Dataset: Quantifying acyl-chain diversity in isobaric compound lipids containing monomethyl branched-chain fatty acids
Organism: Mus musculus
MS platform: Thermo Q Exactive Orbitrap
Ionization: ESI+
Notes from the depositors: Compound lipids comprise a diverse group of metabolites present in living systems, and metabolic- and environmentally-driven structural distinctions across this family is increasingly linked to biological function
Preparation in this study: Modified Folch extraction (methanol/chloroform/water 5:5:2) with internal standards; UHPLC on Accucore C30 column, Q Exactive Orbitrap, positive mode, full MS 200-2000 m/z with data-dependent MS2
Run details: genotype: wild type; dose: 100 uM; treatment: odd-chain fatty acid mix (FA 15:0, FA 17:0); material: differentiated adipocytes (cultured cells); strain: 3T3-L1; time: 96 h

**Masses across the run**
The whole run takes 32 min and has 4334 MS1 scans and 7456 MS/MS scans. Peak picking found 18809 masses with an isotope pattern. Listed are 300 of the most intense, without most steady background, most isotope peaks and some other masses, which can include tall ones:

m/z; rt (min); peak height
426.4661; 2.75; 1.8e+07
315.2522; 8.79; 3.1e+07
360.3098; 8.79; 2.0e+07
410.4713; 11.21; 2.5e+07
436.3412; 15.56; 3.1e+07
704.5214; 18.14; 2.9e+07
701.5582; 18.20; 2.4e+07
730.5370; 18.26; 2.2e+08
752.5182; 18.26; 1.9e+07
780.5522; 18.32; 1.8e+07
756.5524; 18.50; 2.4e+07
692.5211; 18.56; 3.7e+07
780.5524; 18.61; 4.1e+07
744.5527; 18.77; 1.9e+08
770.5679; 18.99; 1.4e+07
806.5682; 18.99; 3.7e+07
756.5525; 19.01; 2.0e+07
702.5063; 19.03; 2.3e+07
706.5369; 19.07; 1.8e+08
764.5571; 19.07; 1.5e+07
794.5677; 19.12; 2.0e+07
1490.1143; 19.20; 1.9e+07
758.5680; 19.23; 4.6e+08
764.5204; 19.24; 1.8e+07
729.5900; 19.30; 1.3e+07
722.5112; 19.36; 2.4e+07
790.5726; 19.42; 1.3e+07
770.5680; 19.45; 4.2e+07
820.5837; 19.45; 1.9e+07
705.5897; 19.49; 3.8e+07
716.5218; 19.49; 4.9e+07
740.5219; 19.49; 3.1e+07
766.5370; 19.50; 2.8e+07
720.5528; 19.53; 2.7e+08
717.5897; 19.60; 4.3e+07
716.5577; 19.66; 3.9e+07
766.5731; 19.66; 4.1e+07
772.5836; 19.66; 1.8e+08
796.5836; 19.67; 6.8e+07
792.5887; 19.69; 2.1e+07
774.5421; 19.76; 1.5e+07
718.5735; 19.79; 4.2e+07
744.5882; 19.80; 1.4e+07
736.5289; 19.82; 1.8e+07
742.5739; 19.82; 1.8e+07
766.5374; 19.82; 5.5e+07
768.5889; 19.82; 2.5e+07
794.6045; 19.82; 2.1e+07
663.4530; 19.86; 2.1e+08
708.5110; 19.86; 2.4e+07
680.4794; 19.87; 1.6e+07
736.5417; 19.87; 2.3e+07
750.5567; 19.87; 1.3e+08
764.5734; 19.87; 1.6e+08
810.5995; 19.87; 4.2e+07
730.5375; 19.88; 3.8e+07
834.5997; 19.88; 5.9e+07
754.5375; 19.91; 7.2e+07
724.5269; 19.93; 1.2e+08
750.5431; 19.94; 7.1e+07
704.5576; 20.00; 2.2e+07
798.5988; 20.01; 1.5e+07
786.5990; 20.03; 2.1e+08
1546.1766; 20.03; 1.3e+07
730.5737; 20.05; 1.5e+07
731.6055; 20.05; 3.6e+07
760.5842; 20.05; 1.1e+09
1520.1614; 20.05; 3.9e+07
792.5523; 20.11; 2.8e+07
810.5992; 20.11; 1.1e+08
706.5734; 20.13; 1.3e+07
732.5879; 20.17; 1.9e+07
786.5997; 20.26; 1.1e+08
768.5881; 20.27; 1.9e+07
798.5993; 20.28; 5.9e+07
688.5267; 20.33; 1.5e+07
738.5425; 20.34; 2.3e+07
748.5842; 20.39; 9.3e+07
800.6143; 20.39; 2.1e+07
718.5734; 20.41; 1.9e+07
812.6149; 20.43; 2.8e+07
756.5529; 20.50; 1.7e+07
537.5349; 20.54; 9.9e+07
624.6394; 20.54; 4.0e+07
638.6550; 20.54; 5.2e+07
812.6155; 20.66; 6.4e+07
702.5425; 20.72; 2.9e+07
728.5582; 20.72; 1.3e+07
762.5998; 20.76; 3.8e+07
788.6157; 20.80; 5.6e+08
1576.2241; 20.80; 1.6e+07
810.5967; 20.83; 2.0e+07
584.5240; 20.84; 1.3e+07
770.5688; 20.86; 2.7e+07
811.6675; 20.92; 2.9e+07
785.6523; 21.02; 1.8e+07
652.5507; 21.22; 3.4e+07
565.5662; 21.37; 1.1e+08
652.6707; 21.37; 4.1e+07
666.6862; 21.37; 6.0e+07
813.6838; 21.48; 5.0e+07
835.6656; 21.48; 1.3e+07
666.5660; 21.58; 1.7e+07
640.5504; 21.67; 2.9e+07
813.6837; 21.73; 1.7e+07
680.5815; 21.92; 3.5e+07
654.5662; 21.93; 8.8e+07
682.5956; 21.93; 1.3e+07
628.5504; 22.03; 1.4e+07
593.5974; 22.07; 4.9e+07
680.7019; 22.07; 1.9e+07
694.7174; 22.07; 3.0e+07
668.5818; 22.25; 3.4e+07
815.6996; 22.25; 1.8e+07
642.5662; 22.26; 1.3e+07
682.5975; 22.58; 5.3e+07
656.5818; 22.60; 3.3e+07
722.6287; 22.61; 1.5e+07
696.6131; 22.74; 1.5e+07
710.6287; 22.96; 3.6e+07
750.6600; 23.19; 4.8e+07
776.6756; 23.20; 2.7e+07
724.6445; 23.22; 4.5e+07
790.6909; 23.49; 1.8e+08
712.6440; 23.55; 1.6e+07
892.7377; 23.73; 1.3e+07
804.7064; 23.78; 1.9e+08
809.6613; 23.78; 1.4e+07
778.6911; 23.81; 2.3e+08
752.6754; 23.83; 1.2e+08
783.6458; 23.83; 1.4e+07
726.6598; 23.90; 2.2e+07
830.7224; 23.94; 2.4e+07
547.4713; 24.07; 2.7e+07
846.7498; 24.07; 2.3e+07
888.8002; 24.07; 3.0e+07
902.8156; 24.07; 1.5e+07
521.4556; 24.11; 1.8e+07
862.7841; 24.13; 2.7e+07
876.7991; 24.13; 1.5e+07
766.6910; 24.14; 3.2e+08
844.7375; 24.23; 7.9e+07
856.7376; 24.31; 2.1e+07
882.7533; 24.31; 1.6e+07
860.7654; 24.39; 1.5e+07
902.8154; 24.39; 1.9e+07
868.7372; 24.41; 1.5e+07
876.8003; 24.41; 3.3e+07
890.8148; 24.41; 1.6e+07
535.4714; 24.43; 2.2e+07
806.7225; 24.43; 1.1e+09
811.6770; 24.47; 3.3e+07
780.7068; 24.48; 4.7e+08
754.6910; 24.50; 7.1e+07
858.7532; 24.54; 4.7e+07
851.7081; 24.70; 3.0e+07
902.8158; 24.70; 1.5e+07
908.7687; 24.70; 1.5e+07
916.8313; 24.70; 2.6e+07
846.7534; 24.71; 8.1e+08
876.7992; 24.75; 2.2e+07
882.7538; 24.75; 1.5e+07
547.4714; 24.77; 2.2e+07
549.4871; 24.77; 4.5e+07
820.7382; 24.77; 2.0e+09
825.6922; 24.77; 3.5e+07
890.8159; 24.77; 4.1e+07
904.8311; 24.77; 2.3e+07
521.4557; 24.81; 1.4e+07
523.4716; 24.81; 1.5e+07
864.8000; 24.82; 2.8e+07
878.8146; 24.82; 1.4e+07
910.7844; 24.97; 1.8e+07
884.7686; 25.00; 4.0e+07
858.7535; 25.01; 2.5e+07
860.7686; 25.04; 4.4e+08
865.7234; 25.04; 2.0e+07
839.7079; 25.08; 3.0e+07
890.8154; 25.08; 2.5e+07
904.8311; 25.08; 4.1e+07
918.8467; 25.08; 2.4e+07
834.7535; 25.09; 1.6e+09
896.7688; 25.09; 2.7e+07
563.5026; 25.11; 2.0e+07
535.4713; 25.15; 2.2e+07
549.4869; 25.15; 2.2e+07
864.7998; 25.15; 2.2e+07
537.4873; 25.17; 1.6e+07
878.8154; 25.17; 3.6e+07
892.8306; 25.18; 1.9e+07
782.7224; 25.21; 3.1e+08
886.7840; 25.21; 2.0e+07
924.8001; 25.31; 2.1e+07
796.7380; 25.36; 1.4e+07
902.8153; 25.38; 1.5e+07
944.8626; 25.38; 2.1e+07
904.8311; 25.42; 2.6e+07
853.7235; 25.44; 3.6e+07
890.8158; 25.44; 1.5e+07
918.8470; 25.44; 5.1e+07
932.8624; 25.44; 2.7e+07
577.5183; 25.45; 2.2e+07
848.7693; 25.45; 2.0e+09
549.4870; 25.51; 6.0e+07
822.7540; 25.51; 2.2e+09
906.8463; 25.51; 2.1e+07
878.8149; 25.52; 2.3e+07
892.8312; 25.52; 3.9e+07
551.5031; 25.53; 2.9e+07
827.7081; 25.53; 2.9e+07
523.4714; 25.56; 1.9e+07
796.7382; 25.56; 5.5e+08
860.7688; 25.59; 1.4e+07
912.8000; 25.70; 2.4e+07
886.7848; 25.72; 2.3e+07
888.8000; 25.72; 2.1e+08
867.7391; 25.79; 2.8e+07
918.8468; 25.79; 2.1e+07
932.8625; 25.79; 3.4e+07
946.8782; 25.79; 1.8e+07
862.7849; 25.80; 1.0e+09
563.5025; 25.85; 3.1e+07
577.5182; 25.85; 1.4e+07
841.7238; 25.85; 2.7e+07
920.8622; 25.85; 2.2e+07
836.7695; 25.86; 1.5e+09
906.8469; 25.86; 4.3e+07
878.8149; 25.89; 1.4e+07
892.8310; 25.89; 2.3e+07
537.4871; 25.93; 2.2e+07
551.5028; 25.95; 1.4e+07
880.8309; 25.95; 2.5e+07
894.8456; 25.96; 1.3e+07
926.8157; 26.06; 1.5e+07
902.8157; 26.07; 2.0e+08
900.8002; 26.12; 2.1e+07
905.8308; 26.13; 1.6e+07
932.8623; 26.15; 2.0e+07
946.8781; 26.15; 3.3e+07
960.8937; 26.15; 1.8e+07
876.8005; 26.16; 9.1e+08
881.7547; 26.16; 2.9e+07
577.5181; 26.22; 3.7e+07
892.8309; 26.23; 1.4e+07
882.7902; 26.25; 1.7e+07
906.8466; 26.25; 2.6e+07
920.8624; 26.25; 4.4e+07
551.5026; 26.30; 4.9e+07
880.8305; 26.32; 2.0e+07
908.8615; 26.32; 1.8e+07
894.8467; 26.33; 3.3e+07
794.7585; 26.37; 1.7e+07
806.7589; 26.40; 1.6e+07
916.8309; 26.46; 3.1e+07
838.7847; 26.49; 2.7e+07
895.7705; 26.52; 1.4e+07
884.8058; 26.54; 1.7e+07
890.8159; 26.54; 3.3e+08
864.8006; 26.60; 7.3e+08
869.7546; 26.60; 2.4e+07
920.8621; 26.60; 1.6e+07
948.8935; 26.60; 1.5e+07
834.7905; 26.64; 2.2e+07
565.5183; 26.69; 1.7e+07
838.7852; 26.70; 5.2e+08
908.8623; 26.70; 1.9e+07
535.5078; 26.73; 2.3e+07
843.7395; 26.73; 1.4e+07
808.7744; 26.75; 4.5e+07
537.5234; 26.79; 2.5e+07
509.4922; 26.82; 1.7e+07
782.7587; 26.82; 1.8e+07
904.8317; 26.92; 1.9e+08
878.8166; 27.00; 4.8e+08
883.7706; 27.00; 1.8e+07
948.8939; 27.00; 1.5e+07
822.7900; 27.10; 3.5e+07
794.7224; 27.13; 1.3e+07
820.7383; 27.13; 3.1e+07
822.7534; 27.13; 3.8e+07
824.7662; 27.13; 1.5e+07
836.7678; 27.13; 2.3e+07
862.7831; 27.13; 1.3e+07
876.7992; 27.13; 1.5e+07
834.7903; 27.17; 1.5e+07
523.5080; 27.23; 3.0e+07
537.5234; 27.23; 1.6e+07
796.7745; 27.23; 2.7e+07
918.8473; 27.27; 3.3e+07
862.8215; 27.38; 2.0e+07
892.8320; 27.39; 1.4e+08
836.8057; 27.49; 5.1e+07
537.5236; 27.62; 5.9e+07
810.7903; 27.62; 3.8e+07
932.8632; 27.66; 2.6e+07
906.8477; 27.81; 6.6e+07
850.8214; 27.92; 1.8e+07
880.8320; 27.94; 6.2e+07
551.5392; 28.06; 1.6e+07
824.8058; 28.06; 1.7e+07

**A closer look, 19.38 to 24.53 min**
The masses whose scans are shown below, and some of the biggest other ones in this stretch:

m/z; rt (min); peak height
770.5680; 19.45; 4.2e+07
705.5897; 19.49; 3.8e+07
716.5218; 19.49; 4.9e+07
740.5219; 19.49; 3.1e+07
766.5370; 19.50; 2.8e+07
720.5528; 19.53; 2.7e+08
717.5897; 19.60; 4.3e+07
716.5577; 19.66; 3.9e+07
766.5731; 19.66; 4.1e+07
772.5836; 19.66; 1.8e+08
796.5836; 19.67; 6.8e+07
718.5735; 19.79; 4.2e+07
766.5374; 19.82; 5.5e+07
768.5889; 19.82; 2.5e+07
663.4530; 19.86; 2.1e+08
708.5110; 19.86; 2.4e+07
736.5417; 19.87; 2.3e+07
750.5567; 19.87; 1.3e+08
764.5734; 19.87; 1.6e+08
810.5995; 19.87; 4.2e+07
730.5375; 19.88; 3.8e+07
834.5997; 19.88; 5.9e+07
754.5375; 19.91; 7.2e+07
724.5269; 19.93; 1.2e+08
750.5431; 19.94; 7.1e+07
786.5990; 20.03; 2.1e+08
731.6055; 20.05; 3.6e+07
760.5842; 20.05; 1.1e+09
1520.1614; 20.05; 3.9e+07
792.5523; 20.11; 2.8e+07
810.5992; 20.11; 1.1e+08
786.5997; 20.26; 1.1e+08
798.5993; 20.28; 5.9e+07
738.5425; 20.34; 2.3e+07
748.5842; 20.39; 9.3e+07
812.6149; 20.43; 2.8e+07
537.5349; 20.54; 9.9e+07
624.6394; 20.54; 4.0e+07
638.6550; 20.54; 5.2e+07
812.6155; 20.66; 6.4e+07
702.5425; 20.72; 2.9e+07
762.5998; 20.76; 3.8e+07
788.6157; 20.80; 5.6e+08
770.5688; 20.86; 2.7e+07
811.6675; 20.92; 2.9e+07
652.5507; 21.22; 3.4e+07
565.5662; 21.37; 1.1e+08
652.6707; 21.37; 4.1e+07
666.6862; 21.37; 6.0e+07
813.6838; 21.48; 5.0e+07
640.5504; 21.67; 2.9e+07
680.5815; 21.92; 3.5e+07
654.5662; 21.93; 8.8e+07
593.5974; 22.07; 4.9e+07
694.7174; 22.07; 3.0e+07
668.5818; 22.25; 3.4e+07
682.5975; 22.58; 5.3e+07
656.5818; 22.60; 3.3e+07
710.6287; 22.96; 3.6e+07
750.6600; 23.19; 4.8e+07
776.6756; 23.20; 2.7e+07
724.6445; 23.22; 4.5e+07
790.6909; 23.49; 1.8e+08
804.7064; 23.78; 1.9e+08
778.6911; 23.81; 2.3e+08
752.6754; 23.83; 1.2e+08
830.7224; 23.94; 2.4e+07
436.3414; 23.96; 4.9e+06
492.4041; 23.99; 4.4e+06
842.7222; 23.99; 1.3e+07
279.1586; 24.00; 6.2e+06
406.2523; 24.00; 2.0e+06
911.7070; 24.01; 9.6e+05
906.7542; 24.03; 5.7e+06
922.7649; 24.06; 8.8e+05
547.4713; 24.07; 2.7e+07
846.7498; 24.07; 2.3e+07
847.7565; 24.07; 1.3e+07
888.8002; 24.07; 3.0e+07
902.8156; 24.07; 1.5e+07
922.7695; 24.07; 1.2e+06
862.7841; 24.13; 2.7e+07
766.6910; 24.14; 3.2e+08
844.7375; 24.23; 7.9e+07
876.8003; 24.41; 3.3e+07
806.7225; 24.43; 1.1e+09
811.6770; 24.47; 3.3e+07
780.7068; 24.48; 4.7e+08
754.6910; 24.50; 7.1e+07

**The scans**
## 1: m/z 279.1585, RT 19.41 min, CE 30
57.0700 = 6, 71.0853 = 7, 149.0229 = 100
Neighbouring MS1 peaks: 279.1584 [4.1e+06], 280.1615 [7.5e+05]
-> Peaks explained: 149.0229 C8H5O3+, 71.0853 C5H11+, 57.0700 C4H9+. Composition C16H23O4+; not identified further. Confidence 1.00.

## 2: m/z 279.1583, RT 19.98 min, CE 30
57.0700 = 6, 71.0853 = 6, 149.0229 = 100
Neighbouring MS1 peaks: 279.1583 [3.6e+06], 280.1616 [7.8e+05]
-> [M+H]+ of C16H22O4; best candidate, uncertain: MEHP, CCCCC(CC)COC(=O)c1ccccc1C(=O)O. Confidence 0.66. Likely class: Benzene and substituted derivatives.
Candidates for C16H22O4 [M+H]+, with the chance of each:
  MEHP, CCCCC(CC)COC(=O)c1ccccc1C(=O)O 0.66
  Octyl hydrogen phthalate, CCCCCCCCOC(=O)c1ccccc1C(=O)O 0.04
  something else 0.30

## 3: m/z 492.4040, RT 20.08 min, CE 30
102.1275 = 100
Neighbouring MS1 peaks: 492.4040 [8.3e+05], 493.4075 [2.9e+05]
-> Best ion formula, uncertain: C30H54NO4+. Confidence 0.81.

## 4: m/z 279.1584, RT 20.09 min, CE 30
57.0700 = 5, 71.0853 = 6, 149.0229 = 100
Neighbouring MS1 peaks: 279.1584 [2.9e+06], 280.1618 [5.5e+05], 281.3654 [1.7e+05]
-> [M+H]+ of C16H22O4; best candidate, uncertain: MEHP, CCCCC(CC)COC(=O)c1ccccc1C(=O)O. Confidence 0.66.
Candidates for C16H22O4 [M+H]+, with the chance of each:
  MEHP, CCCCC(CC)COC(=O)c1ccccc1C(=O)O 0.66
  Octyl hydrogen phthalate, CCCCCCCCOC(=O)c1ccccc1C(=O)O 0.04
  something else 0.30

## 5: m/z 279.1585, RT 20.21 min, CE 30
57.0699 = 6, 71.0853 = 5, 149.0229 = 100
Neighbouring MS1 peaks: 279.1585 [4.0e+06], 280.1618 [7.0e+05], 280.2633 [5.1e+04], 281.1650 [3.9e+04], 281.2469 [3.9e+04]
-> Assigned product ions: 149.0229 C8H5O3+, 71.0853 C5H11+, 57.0699 C4H9+. [M+H]+ of C16H22O4; best candidate, uncertain: MEHP, CCCCC(CC)COC(=O)c1ccccc1C(=O)O. Confidence 0.67.
Candidates for C16H22O4 [M+H]+, with the chance of each:
  MEHP, CCCCC(CC)COC(=O)c1ccccc1C(=O)O 0.67
  Octyl hydrogen phthalate, CCCCCCCCOC(=O)c1ccccc1C(=O)O 0.04
  something else 0.29

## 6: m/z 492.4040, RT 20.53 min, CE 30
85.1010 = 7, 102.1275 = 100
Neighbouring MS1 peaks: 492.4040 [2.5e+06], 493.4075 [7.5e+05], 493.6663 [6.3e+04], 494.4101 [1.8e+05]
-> Best ion formula, uncertain: C30H54NO4+. Confidence 0.81.

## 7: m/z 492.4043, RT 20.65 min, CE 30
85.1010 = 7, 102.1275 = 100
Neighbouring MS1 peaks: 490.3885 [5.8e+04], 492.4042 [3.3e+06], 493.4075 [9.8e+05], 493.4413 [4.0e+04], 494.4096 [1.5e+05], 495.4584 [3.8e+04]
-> Best ion formula, uncertain: C30H54NO4+. Confidence 0.81.

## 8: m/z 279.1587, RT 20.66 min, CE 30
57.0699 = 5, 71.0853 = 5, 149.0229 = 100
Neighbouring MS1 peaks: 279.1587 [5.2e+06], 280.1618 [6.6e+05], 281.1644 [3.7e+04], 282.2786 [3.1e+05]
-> Assigned product ions: 149.0229 C8H5O3+, 71.0853 C5H11+, 57.0699 C4H9+. [M+H]+ of C16H22O4; best candidate, uncertain: MEHP, CCCCC(CC)COC(=O)c1ccccc1C(=O)O. Confidence 0.66.
Candidates for C16H22O4 [M+H]+, with the chance of each:
  MEHP, CCCCC(CC)COC(=O)c1ccccc1C(=O)O 0.66
  Octyl hydrogen phthalate, CCCCCCCCOC(=O)c1ccccc1C(=O)O 0.04
  something else 0.30

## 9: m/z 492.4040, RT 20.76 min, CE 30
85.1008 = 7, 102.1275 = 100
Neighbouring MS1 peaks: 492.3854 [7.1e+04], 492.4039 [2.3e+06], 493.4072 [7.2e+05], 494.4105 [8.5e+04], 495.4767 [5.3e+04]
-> Best ion formula, uncertain: C30H54NO4+. Confidence 0.81.

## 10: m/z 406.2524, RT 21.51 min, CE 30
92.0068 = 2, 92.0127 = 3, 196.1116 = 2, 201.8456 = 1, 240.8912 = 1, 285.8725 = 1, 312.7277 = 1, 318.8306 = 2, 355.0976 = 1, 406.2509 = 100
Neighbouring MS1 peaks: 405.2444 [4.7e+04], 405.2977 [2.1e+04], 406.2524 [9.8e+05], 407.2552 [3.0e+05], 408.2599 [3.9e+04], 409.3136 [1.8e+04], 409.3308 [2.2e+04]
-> Best ion formula, uncertain: C30H32N+. This scan alone may not settle the call.

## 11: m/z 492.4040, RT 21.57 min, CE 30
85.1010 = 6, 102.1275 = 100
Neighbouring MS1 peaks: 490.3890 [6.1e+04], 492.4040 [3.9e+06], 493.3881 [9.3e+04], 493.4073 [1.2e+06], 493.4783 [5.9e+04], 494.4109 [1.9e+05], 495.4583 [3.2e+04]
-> Best ion formula, uncertain: C30H54NO4+. Confidence 0.81.

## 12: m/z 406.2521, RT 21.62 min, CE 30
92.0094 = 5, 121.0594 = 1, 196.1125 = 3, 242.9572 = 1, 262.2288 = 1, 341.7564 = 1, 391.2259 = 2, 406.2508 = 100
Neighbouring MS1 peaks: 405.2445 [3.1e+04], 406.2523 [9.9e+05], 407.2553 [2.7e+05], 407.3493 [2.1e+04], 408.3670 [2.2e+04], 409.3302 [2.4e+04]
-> Best ion formula, uncertain: C30H32N+.

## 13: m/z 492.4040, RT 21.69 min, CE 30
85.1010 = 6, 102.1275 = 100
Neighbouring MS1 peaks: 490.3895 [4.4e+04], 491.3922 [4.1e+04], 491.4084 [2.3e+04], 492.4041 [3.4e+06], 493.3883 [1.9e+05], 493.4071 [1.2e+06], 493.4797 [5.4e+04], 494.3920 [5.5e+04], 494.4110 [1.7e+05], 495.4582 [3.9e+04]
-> Best ion formula, uncertain: C30H54NO4+. Confidence 0.81.

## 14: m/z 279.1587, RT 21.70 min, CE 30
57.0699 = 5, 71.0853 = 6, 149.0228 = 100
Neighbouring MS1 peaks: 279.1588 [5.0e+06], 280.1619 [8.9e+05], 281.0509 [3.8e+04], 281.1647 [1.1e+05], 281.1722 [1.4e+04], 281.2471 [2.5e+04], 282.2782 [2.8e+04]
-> [M+H]+ of C16H22O4; best candidate, uncertain: MEHP, CCCCC(CC)COC(=O)c1ccccc1C(=O)O. Confidence 0.66.
Candidates for C16H22O4 [M+H]+, with the chance of each:
  MEHP, CCCCC(CC)COC(=O)c1ccccc1C(=O)O 0.66
  Octyl hydrogen phthalate, CCCCCCCCOC(=O)c1ccccc1C(=O)O 0.04
  something else 0.30

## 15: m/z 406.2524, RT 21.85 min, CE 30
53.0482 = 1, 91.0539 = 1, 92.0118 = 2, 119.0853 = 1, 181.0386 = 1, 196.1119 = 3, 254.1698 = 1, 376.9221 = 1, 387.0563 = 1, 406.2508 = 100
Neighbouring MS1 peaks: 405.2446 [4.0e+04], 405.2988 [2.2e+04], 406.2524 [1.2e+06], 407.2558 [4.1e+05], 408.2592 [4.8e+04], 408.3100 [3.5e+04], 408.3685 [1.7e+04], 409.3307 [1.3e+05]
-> Assigned ions: 196.1119 C14H14N+, 119.0853 C9H11+. Likely diAMS, CC(C)(c1ccccc1)c1ccc(Nc2ccc(C(C)(C)c3ccccc3)cc2)cc1 (C30H31N, [M+H]+).

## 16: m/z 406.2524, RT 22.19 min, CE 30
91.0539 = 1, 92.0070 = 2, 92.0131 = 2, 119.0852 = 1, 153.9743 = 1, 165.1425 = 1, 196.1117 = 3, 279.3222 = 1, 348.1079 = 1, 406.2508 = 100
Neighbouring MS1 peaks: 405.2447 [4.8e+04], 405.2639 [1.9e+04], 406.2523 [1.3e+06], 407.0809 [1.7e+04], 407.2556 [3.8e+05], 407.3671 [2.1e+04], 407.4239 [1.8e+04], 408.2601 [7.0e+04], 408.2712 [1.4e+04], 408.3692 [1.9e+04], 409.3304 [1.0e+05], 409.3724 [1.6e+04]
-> Best ion formula, uncertain: C30H32N+. This scan alone may not settle the call.

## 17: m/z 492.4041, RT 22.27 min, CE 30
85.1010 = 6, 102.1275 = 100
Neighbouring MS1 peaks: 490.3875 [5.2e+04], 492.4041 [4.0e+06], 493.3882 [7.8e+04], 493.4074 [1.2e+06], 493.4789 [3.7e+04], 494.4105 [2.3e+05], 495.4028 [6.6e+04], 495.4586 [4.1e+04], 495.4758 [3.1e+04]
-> Best ion formula, uncertain: C30H54NO4+. Confidence 0.81.

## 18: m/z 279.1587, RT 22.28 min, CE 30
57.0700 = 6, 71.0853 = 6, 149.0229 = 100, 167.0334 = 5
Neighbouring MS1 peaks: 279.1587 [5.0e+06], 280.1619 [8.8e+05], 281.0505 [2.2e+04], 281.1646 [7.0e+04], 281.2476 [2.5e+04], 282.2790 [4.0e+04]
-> Fragment formulas: 167.0334 C8H7O4+, 149.0229 C8H5O3+, 71.0853 C5H11+, 57.0700 C4H9+. [M+H]+ of C16H22O4; best candidate, uncertain: MEHP, CCCCC(CC)COC(=O)c1ccccc1C(=O)O. Confidence 0.67. Likely class: Benzene and substituted derivatives.
Candidates for C16H22O4 [M+H]+, with the chance of each:
  MEHP, CCCCC(CC)COC(=O)c1ccccc1C(=O)O 0.67
  Octyl hydrogen phthalate, CCCCCCCCOC(=O)c1ccccc1C(=O)O 0.04
  something else 0.29

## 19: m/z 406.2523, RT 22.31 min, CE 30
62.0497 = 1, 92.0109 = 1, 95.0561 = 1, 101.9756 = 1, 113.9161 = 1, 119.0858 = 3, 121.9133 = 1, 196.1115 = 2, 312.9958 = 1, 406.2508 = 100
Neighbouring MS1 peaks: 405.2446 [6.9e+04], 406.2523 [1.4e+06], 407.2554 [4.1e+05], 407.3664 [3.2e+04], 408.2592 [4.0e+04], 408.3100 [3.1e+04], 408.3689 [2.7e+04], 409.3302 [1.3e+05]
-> Likely diAMS, CC(C)(c1ccccc1)c1ccc(Nc2ccc(C(C)(C)c3ccccc3)cc2)cc1 (C30H31N, [M+H]+).

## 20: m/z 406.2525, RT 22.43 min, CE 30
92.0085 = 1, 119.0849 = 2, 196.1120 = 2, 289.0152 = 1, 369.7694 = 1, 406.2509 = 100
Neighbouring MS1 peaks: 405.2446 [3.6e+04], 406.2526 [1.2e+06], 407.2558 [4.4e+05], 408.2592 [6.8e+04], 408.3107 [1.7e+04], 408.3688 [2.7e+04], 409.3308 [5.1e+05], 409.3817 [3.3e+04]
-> Assigned ions: 196.1120 C14H14N+, 119.0849 C9H11+. [M+H]+ of C30H31N; best candidate, uncertain: diAMS, CC(C)(c1ccccc1)c1ccc(Nc2ccc(C(C)(C)c3ccccc3)cc2)cc1. Confidence 0.61.
Candidates for C30H31N [M+H]+, with the chance of each:
  diAMS, CC(C)(c1ccccc1)c1ccc(Nc2ccc(C(C)(C)c3ccccc3)cc2)cc1 0.61
  CC(C)(c1ccccc1)c1ccc(Nc2cccc(C(C)(C)c3ccccc3)c2)cc1 0.12
  3-methyl-N,N-bis(4-methylphenyl)-4-(3-phenylpropyl)aniline, Cc1ccc(N(c2ccc(C)cc2)c2ccc(CCCc3ccccc3)c(C)c2)cc1 0.04
  CC(C)(c1ccccc1)c1cccc(Nc2cccc(C(C)(C)c3ccccc3)c2)c1 0.04
  something else 0.19

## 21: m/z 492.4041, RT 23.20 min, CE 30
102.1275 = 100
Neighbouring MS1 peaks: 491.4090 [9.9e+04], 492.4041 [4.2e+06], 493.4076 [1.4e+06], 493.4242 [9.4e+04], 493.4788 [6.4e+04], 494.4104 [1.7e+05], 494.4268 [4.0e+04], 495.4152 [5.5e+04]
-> Best ion formula, uncertain: C30H54NO4+. Confidence 0.81.

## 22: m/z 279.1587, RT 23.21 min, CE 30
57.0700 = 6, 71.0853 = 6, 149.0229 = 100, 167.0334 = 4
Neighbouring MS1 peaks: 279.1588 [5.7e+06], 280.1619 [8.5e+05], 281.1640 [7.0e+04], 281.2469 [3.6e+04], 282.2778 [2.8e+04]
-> Assigned ions: 167.0334 C8H7O4+, 149.0229 C8H5O3+, 71.0853 C5H11+, 57.0700 C4H9+. [M+H]+ of C16H22O4; best candidate, uncertain: MEHP, CCCCC(CC)COC(=O)c1ccccc1C(=O)O. Confidence 0.67.
Candidates for C16H22O4 [M+H]+, with the chance of each:
  MEHP, CCCCC(CC)COC(=O)c1ccccc1C(=O)O 0.67
  Octyl hydrogen phthalate, CCCCCCCCOC(=O)c1ccccc1C(=O)O 0.04
  something else 0.29

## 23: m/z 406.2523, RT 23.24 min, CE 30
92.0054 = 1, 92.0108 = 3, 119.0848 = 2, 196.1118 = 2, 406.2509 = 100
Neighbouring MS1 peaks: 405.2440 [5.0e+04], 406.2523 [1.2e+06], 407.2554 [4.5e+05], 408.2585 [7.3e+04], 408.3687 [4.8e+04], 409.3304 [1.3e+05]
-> Best ion formula, uncertain: C30H32N+.

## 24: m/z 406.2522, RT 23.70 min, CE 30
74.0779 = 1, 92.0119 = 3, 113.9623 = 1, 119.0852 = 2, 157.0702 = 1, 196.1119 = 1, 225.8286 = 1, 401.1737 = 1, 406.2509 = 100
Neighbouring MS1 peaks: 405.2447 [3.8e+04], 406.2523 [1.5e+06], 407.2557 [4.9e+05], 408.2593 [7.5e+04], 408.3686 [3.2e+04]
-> Composition C30H32N+; not identified further. This scan alone may not settle the call.

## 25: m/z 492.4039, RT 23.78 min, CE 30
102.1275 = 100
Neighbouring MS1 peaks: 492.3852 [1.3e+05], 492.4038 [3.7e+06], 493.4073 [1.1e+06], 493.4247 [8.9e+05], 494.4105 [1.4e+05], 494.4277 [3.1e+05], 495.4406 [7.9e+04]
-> Best ion formula, uncertain: C30H54NO4+. Confidence 0.81.

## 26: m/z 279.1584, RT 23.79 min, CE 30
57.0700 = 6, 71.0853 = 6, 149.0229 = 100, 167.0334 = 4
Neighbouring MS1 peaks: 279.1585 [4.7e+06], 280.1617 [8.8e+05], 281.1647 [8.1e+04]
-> [M+H]+ of C16H22O4; best candidate, uncertain: MEHP, CCCCC(CC)COC(=O)c1ccccc1C(=O)O. Confidence 0.67. Likely class: Benzene and substituted derivatives.
Candidates for C16H22O4 [M+H]+, with the chance of each:
  MEHP, CCCCC(CC)COC(=O)c1ccccc1C(=O)O 0.67
  Octyl hydrogen phthalate, CCCCCCCCOC(=O)c1ccccc1C(=O)O 0.04
  something else 0.29

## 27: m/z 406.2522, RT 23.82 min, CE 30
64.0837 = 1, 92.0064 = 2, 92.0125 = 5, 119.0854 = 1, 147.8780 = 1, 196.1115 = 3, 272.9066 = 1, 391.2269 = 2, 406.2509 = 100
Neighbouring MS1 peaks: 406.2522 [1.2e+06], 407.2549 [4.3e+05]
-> Composition C30H32N+; not identified further. This scan alone may not settle the call.

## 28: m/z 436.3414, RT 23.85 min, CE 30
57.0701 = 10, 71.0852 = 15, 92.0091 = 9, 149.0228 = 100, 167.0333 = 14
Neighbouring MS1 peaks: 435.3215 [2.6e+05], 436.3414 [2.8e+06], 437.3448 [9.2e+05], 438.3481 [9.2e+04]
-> Likely formula C26H42O4 ([M+NH4]+, ion C26H46NO4+). Confidence 0.92. Likely class: Benzene and substituted derivatives.
Candidates for C26H42O4 [M+NH4]+, with the chance of each:
  Dinonyl phthalate, CCCCCCCCCOC(=O)c1ccccc1C(=O)OCCCCCCCCC 0.11
  Octyl decyl phthalate, CCCCCCCCCCOC(=O)c1ccccc1C(=O)OCCCCCCCC 0.05
  1-O-heptyl 2-O-undecyl benzene-1,2-dicarboxylate, CCCCCCCCCCCOC(=O)c1ccccc1C(=O)OCCCCCCC 0.04
  bis(2-ethylheptyl) benzene-1,2-dicarboxylate, CCCCCC(CC)COC(=O)c1ccccc1C(=O)OCC(CC)CCCCC 0.03
  something else 0.77

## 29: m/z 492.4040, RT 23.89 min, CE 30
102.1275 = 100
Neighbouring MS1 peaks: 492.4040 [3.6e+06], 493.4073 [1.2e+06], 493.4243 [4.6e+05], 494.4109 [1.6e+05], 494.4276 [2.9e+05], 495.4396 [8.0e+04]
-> Best ion formula, uncertain: C30H54NO4+. Confidence 0.81.

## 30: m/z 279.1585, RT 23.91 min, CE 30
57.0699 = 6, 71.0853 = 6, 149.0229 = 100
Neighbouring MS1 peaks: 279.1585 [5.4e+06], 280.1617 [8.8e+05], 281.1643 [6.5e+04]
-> Fragment formulas: 149.0229 C8H5O3+, 71.0853 C5H11+, 57.0699 C4H9+. [M+H]+ of C16H22O4; best candidate, uncertain: MEHP, CCCCC(CC)COC(=O)c1ccccc1C(=O)O. Confidence 0.66.
Candidates for C16H22O4 [M+H]+, with the chance of each:
  MEHP, CCCCC(CC)COC(=O)c1ccccc1C(=O)O 0.66
  Octyl hydrogen phthalate, CCCCCCCCOC(=O)c1ccccc1C(=O)O 0.04
  something else 0.30

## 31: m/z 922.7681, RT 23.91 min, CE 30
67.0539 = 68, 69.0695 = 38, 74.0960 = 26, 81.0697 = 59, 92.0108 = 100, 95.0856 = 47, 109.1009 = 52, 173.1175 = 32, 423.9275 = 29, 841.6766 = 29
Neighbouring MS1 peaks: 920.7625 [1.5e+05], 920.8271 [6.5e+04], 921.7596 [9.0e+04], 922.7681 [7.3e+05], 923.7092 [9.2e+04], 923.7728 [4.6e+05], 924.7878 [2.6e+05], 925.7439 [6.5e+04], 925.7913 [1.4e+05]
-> Low-mass fragments fit 109.1009 C8H13+, 95.0856 C7H11+, 81.0697 C6H9+, 69.0695 C5H9+, 67.0539 C5H7+.

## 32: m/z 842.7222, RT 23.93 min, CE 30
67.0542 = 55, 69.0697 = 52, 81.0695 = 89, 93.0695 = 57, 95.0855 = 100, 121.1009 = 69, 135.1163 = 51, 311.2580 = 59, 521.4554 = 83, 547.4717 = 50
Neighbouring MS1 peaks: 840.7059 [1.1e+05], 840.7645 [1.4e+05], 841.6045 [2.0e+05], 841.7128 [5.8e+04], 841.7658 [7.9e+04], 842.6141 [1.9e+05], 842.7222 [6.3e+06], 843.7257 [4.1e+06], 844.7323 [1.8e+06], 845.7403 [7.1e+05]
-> Level 3: TG 50:5 | C53H92O6 | [M+NH4]+.

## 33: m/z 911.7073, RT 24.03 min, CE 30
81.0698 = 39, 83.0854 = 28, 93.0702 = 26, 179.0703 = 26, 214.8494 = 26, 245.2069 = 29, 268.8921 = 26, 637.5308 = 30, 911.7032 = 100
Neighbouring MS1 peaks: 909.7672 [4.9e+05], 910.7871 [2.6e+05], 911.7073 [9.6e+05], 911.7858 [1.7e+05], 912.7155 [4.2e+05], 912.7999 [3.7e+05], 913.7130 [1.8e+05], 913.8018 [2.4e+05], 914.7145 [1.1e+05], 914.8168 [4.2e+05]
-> Best ion formula, uncertain: C58H96NaO6+.

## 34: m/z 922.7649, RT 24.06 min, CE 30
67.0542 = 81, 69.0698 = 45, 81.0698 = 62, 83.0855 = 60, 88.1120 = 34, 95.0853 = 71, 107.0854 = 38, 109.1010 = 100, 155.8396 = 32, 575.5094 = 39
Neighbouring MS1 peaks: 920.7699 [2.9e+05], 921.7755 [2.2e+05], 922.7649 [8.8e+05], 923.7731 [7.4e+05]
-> Low-mass fragments fit 109.1010 C8H13+, 95.0853 C7H11+, 83.0855 C6H11+, 81.0698 C6H9+, 67.0542 C5H7+.

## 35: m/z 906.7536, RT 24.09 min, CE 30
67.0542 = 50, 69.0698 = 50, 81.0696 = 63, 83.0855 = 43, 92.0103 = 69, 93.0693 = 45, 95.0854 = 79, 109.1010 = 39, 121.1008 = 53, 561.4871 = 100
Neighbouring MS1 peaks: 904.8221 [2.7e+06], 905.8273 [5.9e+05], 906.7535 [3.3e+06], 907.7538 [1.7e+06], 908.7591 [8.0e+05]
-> Fragment formulas: 561.4871 C36H65O4+, 95.0854 C7H11+. Composition C58H100NO6+; not identified further. Confidence 0.98.

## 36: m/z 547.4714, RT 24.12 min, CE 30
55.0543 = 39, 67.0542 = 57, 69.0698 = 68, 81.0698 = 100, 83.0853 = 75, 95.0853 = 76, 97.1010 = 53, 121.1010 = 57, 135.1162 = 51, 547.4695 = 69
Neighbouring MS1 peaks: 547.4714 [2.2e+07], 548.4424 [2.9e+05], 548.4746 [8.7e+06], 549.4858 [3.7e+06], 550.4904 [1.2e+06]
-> Assigned ions: 95.0853 C7H11+, 83.0853 C6H11+, 81.0698 C6H9+. Composition C35H63O4+; not identified further. Confidence 0.99. Likely class: Glycerolipids.

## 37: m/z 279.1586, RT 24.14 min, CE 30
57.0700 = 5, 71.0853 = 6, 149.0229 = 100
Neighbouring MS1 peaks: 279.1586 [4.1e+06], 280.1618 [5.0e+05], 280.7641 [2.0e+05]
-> Composition C16H23O4+; not identified further. Confidence 1.00.

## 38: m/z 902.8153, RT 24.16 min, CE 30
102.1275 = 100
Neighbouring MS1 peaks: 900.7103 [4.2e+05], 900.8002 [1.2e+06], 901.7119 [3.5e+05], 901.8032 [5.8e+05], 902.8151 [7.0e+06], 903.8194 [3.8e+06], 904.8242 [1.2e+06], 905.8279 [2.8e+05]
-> Composition C57H108NO6+; not identified further. Confidence 0.98.

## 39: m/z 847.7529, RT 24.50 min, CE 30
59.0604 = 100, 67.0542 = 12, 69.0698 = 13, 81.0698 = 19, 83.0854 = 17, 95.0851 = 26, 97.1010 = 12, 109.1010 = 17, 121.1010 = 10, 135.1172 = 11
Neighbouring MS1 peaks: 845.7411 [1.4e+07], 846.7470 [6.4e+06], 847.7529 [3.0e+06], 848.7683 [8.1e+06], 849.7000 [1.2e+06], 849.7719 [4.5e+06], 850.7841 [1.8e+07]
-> Low-mass fragments fit 109.1010 C8H13+, 95.0851 C7H11+, 83.0854 C6H11+, 81.0698 C6H9+, 59.0604 C2H7N2+.

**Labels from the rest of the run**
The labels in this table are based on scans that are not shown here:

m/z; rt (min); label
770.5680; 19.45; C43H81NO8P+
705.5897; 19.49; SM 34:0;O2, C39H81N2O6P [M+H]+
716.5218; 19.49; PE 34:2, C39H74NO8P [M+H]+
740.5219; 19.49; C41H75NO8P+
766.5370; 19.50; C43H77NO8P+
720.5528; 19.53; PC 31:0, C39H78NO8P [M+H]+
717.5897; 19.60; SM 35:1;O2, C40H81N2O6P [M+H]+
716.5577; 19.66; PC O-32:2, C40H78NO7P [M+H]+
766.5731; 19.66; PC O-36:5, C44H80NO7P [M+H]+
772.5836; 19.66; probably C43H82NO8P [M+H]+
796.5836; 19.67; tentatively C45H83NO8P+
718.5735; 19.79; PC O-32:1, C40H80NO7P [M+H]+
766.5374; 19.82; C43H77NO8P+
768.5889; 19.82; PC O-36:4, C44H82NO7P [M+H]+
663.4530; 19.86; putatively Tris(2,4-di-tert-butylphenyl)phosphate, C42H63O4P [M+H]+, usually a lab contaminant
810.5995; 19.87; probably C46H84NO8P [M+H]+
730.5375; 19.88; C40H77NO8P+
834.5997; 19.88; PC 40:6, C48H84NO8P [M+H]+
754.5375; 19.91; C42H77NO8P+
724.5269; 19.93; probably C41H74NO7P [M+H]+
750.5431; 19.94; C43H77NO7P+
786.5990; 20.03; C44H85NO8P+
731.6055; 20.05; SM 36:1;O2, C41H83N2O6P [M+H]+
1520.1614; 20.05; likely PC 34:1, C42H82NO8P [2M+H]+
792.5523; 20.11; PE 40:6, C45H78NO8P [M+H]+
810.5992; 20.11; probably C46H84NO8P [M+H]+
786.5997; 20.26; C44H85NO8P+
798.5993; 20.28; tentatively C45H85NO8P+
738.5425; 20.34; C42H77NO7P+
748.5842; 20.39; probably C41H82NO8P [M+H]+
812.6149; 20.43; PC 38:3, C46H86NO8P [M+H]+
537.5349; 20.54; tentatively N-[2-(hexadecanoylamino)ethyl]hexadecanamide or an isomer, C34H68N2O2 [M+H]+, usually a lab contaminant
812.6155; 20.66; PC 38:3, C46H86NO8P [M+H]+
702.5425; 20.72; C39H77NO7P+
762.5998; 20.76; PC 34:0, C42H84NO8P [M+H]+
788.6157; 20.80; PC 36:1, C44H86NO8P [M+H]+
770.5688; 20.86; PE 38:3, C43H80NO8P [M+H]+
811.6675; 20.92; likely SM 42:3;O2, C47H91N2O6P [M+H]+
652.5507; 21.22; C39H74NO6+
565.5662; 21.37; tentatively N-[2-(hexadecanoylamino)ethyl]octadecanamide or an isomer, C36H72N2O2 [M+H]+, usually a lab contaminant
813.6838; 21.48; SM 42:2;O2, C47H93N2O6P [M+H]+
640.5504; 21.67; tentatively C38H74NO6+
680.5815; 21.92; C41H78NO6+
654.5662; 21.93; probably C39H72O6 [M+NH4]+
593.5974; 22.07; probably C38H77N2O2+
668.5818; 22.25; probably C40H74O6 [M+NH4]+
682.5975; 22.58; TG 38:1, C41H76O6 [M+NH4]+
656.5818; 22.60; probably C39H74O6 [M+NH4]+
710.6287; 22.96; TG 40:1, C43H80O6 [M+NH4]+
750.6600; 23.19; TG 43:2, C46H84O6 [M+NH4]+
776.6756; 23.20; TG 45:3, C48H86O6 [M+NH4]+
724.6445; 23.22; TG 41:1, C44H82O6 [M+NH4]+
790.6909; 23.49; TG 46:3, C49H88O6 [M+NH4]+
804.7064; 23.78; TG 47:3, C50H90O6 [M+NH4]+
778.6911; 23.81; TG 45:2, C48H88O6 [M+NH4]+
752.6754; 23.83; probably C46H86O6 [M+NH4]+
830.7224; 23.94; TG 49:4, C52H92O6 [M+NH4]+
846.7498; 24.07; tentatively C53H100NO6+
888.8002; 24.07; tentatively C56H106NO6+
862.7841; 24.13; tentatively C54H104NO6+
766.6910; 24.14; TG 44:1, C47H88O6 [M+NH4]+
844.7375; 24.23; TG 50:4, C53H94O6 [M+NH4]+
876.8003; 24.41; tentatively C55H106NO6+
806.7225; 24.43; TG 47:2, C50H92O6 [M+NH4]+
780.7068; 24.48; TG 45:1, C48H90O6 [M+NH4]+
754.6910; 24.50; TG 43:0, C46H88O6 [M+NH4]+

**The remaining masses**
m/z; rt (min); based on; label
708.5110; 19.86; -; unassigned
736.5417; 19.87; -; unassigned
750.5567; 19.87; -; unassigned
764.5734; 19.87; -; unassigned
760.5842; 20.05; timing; probably [M+H]+ of the molecule that gives 1520.1614 (likely PC 34:1)
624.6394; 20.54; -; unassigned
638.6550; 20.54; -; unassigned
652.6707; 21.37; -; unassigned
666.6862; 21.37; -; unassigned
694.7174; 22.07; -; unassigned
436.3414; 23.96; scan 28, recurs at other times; probably C26H42O4 [M+NH4]+ (perhaps background, or a peak's tail)
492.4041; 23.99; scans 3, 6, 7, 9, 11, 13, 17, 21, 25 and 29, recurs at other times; tentatively C30H54NO4+ (perhaps background, or a peak's tail)
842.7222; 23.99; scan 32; TG 50:5, C53H92O6 [M+NH4]+
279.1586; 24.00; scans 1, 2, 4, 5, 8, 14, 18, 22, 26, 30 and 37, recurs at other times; tentatively MEHP, C16H22O4 [M+H]+, usually a lab contaminant (perhaps background, or a peak's tail)
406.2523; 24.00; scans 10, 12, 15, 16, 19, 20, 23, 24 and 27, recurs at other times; likely diAMS, C30H31N [M+H]+, usually a lab contaminant (perhaps background, or a peak's tail)
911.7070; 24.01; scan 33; tentatively C58H96NaO6+
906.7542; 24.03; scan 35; C58H100NO6+
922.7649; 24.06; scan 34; unassigned
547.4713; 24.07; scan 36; C35H63O4+
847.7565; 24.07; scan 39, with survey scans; probably an isotope peak of 846.7498
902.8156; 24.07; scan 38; C57H108NO6+
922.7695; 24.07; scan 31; unassigned
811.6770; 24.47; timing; probably [M+Na]+ of the molecule that gives 806.7225 (TG 47:2)

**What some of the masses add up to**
- At 20.05 min, 2 masses probably come from one molecule, likely PC 34:1 (C42H82NO8P): 1520.1614 [2M+H]+ and 760.5842 [M+H]+.
- At 24.43 min, 2 masses probably come from one molecule, TG 47:2 (C50H92O6): 806.7225 [M+NH4]+ and 811.6770 [M+Na]+.